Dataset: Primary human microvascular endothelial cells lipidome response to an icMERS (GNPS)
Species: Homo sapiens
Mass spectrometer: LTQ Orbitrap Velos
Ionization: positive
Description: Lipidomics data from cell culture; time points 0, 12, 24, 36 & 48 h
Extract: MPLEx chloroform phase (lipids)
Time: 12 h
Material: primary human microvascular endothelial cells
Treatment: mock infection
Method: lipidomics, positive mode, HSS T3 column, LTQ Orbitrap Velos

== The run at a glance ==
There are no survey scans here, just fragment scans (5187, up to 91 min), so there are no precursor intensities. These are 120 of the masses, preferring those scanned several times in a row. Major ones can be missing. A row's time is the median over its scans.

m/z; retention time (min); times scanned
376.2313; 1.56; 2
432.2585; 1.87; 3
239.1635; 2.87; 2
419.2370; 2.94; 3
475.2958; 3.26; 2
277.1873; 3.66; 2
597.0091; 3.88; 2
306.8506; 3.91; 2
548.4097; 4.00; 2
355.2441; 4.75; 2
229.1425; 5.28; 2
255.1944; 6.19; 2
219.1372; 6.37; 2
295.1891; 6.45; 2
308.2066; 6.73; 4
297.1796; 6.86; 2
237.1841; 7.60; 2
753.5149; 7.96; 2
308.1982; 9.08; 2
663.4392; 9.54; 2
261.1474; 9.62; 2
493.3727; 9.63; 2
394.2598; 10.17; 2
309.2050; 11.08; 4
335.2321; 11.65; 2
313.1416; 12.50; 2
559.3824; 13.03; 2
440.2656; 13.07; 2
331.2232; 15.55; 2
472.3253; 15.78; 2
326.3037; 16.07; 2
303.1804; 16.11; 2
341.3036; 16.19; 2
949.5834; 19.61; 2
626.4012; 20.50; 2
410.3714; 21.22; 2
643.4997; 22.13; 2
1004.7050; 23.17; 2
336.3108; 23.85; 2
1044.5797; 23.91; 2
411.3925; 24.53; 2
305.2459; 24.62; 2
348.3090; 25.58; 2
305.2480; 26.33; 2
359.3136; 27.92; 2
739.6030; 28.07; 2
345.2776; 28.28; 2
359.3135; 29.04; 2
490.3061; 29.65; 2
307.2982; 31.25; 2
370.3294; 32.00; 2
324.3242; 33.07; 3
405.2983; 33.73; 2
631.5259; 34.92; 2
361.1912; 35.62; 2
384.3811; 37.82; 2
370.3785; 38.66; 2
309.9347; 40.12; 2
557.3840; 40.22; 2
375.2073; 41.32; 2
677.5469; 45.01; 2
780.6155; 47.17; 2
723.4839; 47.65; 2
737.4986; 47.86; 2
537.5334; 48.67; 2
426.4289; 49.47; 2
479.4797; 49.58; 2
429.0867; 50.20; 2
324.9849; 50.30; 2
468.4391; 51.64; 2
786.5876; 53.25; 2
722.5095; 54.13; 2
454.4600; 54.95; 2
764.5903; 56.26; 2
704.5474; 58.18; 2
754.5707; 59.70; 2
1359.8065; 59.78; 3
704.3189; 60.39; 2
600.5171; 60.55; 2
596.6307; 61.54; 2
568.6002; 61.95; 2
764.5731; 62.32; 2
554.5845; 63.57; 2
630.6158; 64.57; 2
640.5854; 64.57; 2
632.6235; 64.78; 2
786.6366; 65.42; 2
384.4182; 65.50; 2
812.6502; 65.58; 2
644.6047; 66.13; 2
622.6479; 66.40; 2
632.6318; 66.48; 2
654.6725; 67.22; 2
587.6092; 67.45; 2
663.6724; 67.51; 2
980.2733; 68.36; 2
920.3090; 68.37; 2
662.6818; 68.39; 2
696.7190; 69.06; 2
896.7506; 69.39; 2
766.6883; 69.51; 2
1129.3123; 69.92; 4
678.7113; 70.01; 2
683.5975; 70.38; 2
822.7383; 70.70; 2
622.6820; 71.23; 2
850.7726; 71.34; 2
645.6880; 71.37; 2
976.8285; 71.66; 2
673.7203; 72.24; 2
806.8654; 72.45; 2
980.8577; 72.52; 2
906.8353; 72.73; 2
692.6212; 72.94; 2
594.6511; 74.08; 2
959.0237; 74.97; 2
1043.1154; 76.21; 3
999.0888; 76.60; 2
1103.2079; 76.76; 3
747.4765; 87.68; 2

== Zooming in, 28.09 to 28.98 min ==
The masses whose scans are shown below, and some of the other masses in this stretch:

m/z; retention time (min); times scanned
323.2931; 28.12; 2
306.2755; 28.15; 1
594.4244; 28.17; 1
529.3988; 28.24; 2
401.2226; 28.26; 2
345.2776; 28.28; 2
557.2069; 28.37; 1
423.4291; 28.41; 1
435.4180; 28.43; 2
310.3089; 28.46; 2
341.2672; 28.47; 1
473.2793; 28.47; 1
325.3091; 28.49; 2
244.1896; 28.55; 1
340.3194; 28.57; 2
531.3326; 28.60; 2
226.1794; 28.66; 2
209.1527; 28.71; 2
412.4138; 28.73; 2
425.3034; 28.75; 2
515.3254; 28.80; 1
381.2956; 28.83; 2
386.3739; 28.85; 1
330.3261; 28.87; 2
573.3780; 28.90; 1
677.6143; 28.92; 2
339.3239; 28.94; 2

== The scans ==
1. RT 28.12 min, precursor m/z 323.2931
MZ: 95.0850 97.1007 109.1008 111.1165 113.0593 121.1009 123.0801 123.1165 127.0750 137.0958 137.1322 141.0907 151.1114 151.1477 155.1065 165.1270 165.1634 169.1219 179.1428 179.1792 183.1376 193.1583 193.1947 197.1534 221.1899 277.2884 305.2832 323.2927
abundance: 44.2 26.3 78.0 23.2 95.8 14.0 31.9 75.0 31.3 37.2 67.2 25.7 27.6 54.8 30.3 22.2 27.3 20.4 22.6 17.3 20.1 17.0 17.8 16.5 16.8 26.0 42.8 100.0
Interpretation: Ion C21H39O2+, likely [M+H]+ of C21H38O2; structure open.
Ranked candidates for C21H38O2 [M+H]+:
- 3-Hexadecyl-5-methylfuran-2(5H)-one, CCCCCCCCCCCCCCCCC1=CC(C)OC1=O: 16%
- other: 84%
Annotated peaks:
- m/z 95.0850 C7H11+
- m/z 97.1007 C7H13+
- m/z 109.1008 C8H13+
- m/z 111.1165 C8H15+
- m/z 113.0593 C6H9O2+
- m/z 121.1009 C9H13+
- m/z 123.0801 C8H11O+
- m/z 123.1165 C9H15+
- m/z 127.0750 C7H11O2+
- m/z 137.0958 C9H13O+
- m/z 137.1322 C10H17+
- m/z 141.0907 C8H13O2+
- m/z 151.1114 C10H15O+
- m/z 151.1477 C11H19+
- m/z 155.1065 C9H15O2+
- m/z 165.1270 C11H17O+
- m/z 165.1634 C12H21+
- m/z 169.1219 C10H17O2+
- m/z 179.1428 C12H19O+
- m/z 179.1792 C13H23+
- m/z 183.1376 C11H19O2+
- m/z 193.1583 C13H21O+
- m/z 193.1947 C14H25+
- m/z 197.1534 C12H21O2+
- m/z 221.1899 C15H25O+
- m/z 277.2884 C20H37+
- m/z 305.2832 C21H37O+
- m/z 323.2927 C21H39O2+ (precursor)

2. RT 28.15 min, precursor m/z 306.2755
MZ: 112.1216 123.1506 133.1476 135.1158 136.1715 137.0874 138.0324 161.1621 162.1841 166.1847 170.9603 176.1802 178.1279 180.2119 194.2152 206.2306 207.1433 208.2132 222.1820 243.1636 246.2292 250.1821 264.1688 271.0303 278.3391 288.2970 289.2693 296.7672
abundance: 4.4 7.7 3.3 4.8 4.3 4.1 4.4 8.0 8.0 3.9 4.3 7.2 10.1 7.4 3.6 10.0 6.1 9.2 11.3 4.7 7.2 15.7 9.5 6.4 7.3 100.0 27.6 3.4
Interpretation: Best ion formula, uncertain: C18H37NNaO+. This ion alone may not settle the call.

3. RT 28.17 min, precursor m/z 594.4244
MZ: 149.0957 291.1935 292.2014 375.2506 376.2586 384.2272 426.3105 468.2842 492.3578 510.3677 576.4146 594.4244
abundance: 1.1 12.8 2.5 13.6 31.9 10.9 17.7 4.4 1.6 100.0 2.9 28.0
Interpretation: Ranked ion formulas (unconfirmed): C36H56N3O4+ 0.41.

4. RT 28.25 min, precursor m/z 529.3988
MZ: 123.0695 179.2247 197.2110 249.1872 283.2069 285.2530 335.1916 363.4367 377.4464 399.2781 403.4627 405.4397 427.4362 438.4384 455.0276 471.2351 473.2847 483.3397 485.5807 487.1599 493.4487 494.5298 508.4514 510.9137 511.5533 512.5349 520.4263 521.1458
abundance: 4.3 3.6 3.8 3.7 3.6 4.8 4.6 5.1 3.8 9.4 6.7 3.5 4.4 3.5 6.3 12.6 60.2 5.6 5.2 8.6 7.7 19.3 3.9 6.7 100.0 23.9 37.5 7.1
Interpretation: Best ion formula, uncertain: C32H53N2O4+. This scan alone may not settle the call. Much of the strong signal is not assigned to this ion.

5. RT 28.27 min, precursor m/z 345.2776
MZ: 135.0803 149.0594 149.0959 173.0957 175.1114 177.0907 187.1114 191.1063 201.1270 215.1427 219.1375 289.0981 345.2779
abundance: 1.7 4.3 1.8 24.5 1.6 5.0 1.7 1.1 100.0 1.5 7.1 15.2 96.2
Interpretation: Composition C23H37O2+; not identified further.
Annotated peaks:
- m/z 149.0594 C9H9O2+
- m/z 173.0957 C12H13O+
- m/z 177.0907 C11H13O2+
- m/z 201.1270 C14H17O+
- m/z 219.1375 C14H19O2+
- m/z 345.2779 C23H37O2+ (precursor)

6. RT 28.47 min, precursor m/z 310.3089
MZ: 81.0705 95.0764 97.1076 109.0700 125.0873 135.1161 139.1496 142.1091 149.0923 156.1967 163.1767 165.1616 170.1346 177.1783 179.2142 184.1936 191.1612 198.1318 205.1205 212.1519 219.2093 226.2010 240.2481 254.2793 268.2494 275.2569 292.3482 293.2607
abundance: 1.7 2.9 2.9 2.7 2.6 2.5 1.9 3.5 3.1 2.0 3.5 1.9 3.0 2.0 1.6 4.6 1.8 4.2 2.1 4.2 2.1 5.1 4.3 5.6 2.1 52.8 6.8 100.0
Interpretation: Best ion formula, uncertain: C20H40NO+. This ion alone may not settle the call. Much of the strong signal is not assigned to this ion.

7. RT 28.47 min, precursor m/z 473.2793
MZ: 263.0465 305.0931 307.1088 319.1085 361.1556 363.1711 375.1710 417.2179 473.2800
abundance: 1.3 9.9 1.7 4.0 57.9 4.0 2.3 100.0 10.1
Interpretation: Ion C28H42O4P+, likely [M+H]+ of C28H41O4P; structure open. Likely class: Organic phosphoric acids and derivatives.
Ranked candidates for C28H41O4P [M+H]+:
- CC(C)(C)c1cc2c(c(C(C)(C)C)c1)OP(=O)(O)Oc1c-2cc(C(C)(C)C)cc1C(C)(C)C: 49%
- CCCc1cc2c(c(C(C)(C)C)c1)OP(=O)(O)Oc1c(cc(CCC)cc1C(C)(C)C)CC2: 3%
- other: 48%
Annotated peaks:
- m/z 305.0931 C16H18O4P+
- m/z 361.1556 C20H26O4P+
- m/z 363.1711 C20H28O4P+
- m/z 417.2179 C24H34O4P+
- m/z 473.2800 C28H42O4P+ (precursor)

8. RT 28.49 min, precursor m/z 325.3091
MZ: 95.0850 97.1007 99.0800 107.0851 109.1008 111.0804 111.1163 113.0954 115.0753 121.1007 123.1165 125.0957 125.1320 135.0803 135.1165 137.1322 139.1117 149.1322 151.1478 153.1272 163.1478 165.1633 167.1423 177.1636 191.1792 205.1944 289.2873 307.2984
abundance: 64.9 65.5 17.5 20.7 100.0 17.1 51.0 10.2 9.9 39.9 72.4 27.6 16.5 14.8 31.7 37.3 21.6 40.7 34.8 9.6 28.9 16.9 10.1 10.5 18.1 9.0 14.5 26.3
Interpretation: Ion C21H41O2+, likely [M+H]+ of C21H40O2; structure open.
Annotated peaks:
- m/z 95.0850 C7H11+
- m/z 97.1007 C7H13+
- m/z 99.0800 C6H11O+
- m/z 107.0851 C8H11+
- m/z 109.1008 C8H13+
- m/z 111.0804 C7H11O+
- m/z 111.1163 C8H15+
- m/z 113.0954 C7H13O+
- m/z 115.0753 C6H11O2+
- m/z 121.1007 C9H13+
- m/z 123.1165 C9H15+
- m/z 125.0957 C8H13O+
- m/z 125.1320 C9H17+
- m/z 135.1165 C10H15+
- m/z 137.1322 C10H17+
- m/z 139.1117 C9H15O+
- m/z 149.1322 C11H17+
- m/z 151.1478 C11H19+
- m/z 153.1272 C10H17O+
- m/z 163.1478 C12H19+
- m/z 165.1633 C12H21+
- m/z 167.1423 C11H19O+
- m/z 177.1636 C13H21+
- m/z 289.2873 C21H37+
- m/z 307.2984 C21H39O+

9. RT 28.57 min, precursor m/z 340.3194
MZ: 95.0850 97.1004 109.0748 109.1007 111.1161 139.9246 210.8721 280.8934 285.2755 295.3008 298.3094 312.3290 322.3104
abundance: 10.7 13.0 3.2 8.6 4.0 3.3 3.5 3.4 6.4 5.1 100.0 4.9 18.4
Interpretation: Composition C21H42NO2+; not identified further.
Annotated peaks:
- m/z 95.0850 C7H11+
- m/z 97.1004 C7H13+
- m/z 109.1007 C8H13+
- m/z 111.1161 C8H15+
- m/z 298.3094 C19H40NO+
- m/z 322.3104 C21H40NO+

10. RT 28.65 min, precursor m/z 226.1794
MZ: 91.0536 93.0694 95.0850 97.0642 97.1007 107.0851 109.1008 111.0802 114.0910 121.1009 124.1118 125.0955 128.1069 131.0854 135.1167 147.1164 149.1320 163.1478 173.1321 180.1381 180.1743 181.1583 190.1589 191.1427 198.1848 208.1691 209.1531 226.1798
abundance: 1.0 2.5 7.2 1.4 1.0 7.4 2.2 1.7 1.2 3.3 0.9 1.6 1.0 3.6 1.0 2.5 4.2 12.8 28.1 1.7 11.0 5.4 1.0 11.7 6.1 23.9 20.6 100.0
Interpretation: Composition C13H24NO2+; not identified further.
Annotated peaks:
- m/z 93.0694 C7H9+
- m/z 95.0850 C7H11+
- m/z 97.0642 C6H9O+
- m/z 107.0851 C8H11+
- m/z 109.1008 C8H13+
- m/z 111.0802 C7H11O+
- m/z 114.0910 C6H12NO+
- m/z 121.1009 C9H13+
- m/z 125.0955 C8H13O+
- m/z 131.0854 C10H11+
- m/z 147.1164 C11H15+
- m/z 149.1320 C11H17+
- m/z 163.1478 C12H19+
- m/z 173.1321 C13H17+
- m/z 180.1381 C11H18NO+
- m/z 180.1743 C12H22N+
- m/z 181.1583 C12H21O+
- m/z 191.1427 C13H19O+
- m/z 198.1848 C12H24NO+
- m/z 208.1691 C13H22NO+
- m/z 209.1531 C13H21O2+
- m/z 226.1798 C13H24NO2+ (precursor)

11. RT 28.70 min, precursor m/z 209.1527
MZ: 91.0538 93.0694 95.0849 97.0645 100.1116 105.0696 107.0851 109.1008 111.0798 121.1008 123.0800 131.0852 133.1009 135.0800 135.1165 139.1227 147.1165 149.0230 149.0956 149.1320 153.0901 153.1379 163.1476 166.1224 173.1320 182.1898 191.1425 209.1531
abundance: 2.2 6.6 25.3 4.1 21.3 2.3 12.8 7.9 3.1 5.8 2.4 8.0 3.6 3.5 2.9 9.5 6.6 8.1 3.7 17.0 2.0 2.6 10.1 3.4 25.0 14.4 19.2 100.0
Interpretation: Ion C13H21O2+, likely [M+H]+ of C13H20O2; structure open.
Annotated peaks:
- m/z 91.0538 C7H7+
- m/z 93.0694 C7H9+
- m/z 95.0849 C7H11+
- m/z 97.0645 C6H9O+
- m/z 105.0696 C8H9+
- m/z 107.0851 C8H11+
- m/z 109.1008 C8H13+
- m/z 111.0798 C7H11O+
- m/z 121.1008 C9H13+
- m/z 123.0800 C8H11O+
- m/z 131.0852 C10H11+
- m/z 133.1009 C10H13+
- m/z 135.0800 C9H11O+
- m/z 135.1165 C10H15+
- m/z 147.1165 C11H15+
- m/z 149.0956 C10H13O+
- m/z 149.1320 C11H17+
- m/z 153.0901 C9H13O2+
- m/z 163.1476 C12H19+
- m/z 173.1320 C13H17+
- m/z 191.1425 C13H19O+
- m/z 209.1531 C13H21O2+ (precursor)

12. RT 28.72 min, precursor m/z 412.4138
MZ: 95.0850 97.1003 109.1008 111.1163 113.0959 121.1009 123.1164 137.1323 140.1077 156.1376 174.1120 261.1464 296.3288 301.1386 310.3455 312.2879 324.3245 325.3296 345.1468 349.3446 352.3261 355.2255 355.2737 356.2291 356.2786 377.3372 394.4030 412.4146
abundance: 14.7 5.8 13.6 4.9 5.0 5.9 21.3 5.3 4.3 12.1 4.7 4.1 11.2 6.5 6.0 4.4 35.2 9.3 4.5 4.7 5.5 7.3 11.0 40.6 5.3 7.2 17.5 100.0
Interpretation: Best ion formula, uncertain: C26H54NO2+. This ion alone may not settle the call.
Annotated peaks:
- m/z 95.0850 C7H11+
- m/z 97.1003 C7H13+
- m/z 109.1008 C8H13+
- m/z 111.1163 C8H15+
- m/z 113.0959 C7H13O+
- m/z 121.1009 C9H13+
- m/z 123.1164 C9H15+
- m/z 137.1323 C10H17+
- m/z 156.1376 C9H18NO+
- m/z 296.3288 C20H42N+
- m/z 310.3455 C21H44N+
- m/z 312.2879 C19H38NO2+
- m/z 324.3245 C21H42NO+
- m/z 349.3446 C24H45O+
- m/z 394.4030 C26H52NO+
- m/z 412.4146 C26H54NO2+ (precursor)

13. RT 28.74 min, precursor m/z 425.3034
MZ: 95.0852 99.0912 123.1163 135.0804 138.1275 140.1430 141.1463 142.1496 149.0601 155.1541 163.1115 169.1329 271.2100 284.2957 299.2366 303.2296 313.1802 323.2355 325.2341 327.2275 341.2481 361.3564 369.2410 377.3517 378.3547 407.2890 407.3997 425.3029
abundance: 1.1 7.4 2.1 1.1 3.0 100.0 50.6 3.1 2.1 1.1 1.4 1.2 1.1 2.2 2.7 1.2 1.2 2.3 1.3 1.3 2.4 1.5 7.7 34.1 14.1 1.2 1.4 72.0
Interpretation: By mass alone: 140.1430 C9H18N+, 99.0912 C5H11N2+.

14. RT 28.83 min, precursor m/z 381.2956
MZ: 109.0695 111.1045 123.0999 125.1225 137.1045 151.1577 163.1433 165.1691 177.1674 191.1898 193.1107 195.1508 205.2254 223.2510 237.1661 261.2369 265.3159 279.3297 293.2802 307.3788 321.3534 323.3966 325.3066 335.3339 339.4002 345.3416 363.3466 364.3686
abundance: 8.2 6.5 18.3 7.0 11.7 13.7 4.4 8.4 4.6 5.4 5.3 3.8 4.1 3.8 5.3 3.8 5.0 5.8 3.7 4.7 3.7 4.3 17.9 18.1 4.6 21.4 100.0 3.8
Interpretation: Best ion formula, uncertain: C21H42NaO4+. This scan alone may not settle the call.

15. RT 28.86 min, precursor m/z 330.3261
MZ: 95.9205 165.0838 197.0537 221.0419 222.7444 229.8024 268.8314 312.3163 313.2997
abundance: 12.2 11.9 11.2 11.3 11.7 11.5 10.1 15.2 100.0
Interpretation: Neutral losses: NH3 to 313.2997, H2O to 312.3163.

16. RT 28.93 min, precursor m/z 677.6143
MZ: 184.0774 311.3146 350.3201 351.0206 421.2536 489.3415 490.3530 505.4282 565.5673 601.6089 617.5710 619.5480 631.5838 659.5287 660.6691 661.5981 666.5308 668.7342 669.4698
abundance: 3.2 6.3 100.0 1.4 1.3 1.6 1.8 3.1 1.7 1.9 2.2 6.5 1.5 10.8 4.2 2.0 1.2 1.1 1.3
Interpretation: Best ion formula, uncertain: C40H82N2NaO4+. This ion alone may not settle the call.

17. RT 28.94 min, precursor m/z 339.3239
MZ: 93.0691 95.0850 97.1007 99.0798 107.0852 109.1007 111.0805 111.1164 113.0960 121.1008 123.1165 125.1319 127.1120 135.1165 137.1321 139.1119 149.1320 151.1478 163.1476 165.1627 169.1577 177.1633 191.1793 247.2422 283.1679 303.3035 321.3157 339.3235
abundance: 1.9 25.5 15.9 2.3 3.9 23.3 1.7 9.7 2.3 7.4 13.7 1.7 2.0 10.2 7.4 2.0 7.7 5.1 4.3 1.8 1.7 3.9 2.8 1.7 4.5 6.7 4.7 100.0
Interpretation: Ion C22H43O2+, likely [M+H]+ of C22H42O2; structure open.
Annotated peaks:
- m/z 93.0691 C7H9+
- m/z 95.0850 C7H11+
- m/z 97.1007 C7H13+
- m/z 99.0798 C6H11O+
- m/z 107.0852 C8H11+
- m/z 109.1007 C8H13+
- m/z 111.0805 C7H11O+
- m/z 111.1164 C8H15+
- m/z 113.0960 C7H13O+
- m/z 121.1008 C9H13+
- m/z 123.1165 C9H15+
- m/z 125.1319 C9H17+
- m/z 127.1120 C8H15O+
- m/z 135.1165 C10H15+
- m/z 137.1321 C10H17+
- m/z 139.1119 C9H15O+
- m/z 149.1320 C11H17+
- m/z 151.1478 C11H19+
- m/z 163.1476 C12H19+
- m/z 165.1627 C12H21+
- m/z 169.1577 C11H21O+
- m/z 177.1633 C13H21+
- m/z 303.3035 C22H39+
- m/z 321.3157 C22H41O+
- m/z 339.3235 C22H43O2+ (precursor)

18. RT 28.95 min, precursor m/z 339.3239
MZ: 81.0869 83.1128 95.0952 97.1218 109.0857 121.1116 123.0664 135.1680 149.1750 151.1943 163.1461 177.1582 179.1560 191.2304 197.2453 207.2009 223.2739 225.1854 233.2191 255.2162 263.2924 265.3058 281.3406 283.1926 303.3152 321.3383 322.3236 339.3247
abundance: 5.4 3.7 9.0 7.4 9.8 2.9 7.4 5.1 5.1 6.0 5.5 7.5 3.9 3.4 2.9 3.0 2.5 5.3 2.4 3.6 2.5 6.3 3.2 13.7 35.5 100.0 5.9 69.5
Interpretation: Composition C22H43O2+; not identified further. This scan alone may not settle the call. Much of the strong signal is not assigned to this ion.

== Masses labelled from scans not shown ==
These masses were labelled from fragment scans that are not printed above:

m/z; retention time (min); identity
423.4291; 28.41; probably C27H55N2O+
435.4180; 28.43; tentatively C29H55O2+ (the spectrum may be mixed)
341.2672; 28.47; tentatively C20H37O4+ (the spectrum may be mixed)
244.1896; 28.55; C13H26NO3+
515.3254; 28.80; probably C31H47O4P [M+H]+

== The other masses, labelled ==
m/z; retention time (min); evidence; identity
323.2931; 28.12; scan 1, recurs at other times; probably C21H38O2 [M+H]+ (perhaps background, or a peak's tail)
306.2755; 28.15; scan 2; tentatively C18H37NNaO+
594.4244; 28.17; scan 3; unlabelled
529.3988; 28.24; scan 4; tentatively C32H53N2O4+ (the spectrum may be mixed)
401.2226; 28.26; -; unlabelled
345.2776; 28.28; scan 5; C23H37O2+
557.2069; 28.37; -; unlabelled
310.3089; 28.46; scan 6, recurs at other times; tentatively C20H40NO+ (the spectrum may be mixed) (perhaps background, or a peak's tail)
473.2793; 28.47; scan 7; probably C28H41O4P [M+H]+
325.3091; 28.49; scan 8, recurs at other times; probably C21H40O2 [M+H]+ (perhaps background, or a peak's tail)
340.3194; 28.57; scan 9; C21H42NO2+
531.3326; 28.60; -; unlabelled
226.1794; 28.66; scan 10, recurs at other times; C13H24NO2+ (perhaps background, or a peak's tail)
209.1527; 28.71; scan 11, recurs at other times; probably C13H20O2 [M+H]+ (perhaps background, or a peak's tail)
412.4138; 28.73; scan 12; tentatively C26H54NO2+
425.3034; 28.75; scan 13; unlabelled
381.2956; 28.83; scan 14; tentatively C21H42NaO4+
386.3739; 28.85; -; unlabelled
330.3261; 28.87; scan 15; unlabelled
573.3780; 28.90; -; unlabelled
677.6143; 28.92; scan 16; tentatively C40H82N2NaO4+
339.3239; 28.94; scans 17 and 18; probably C22H42O2 [M+H]+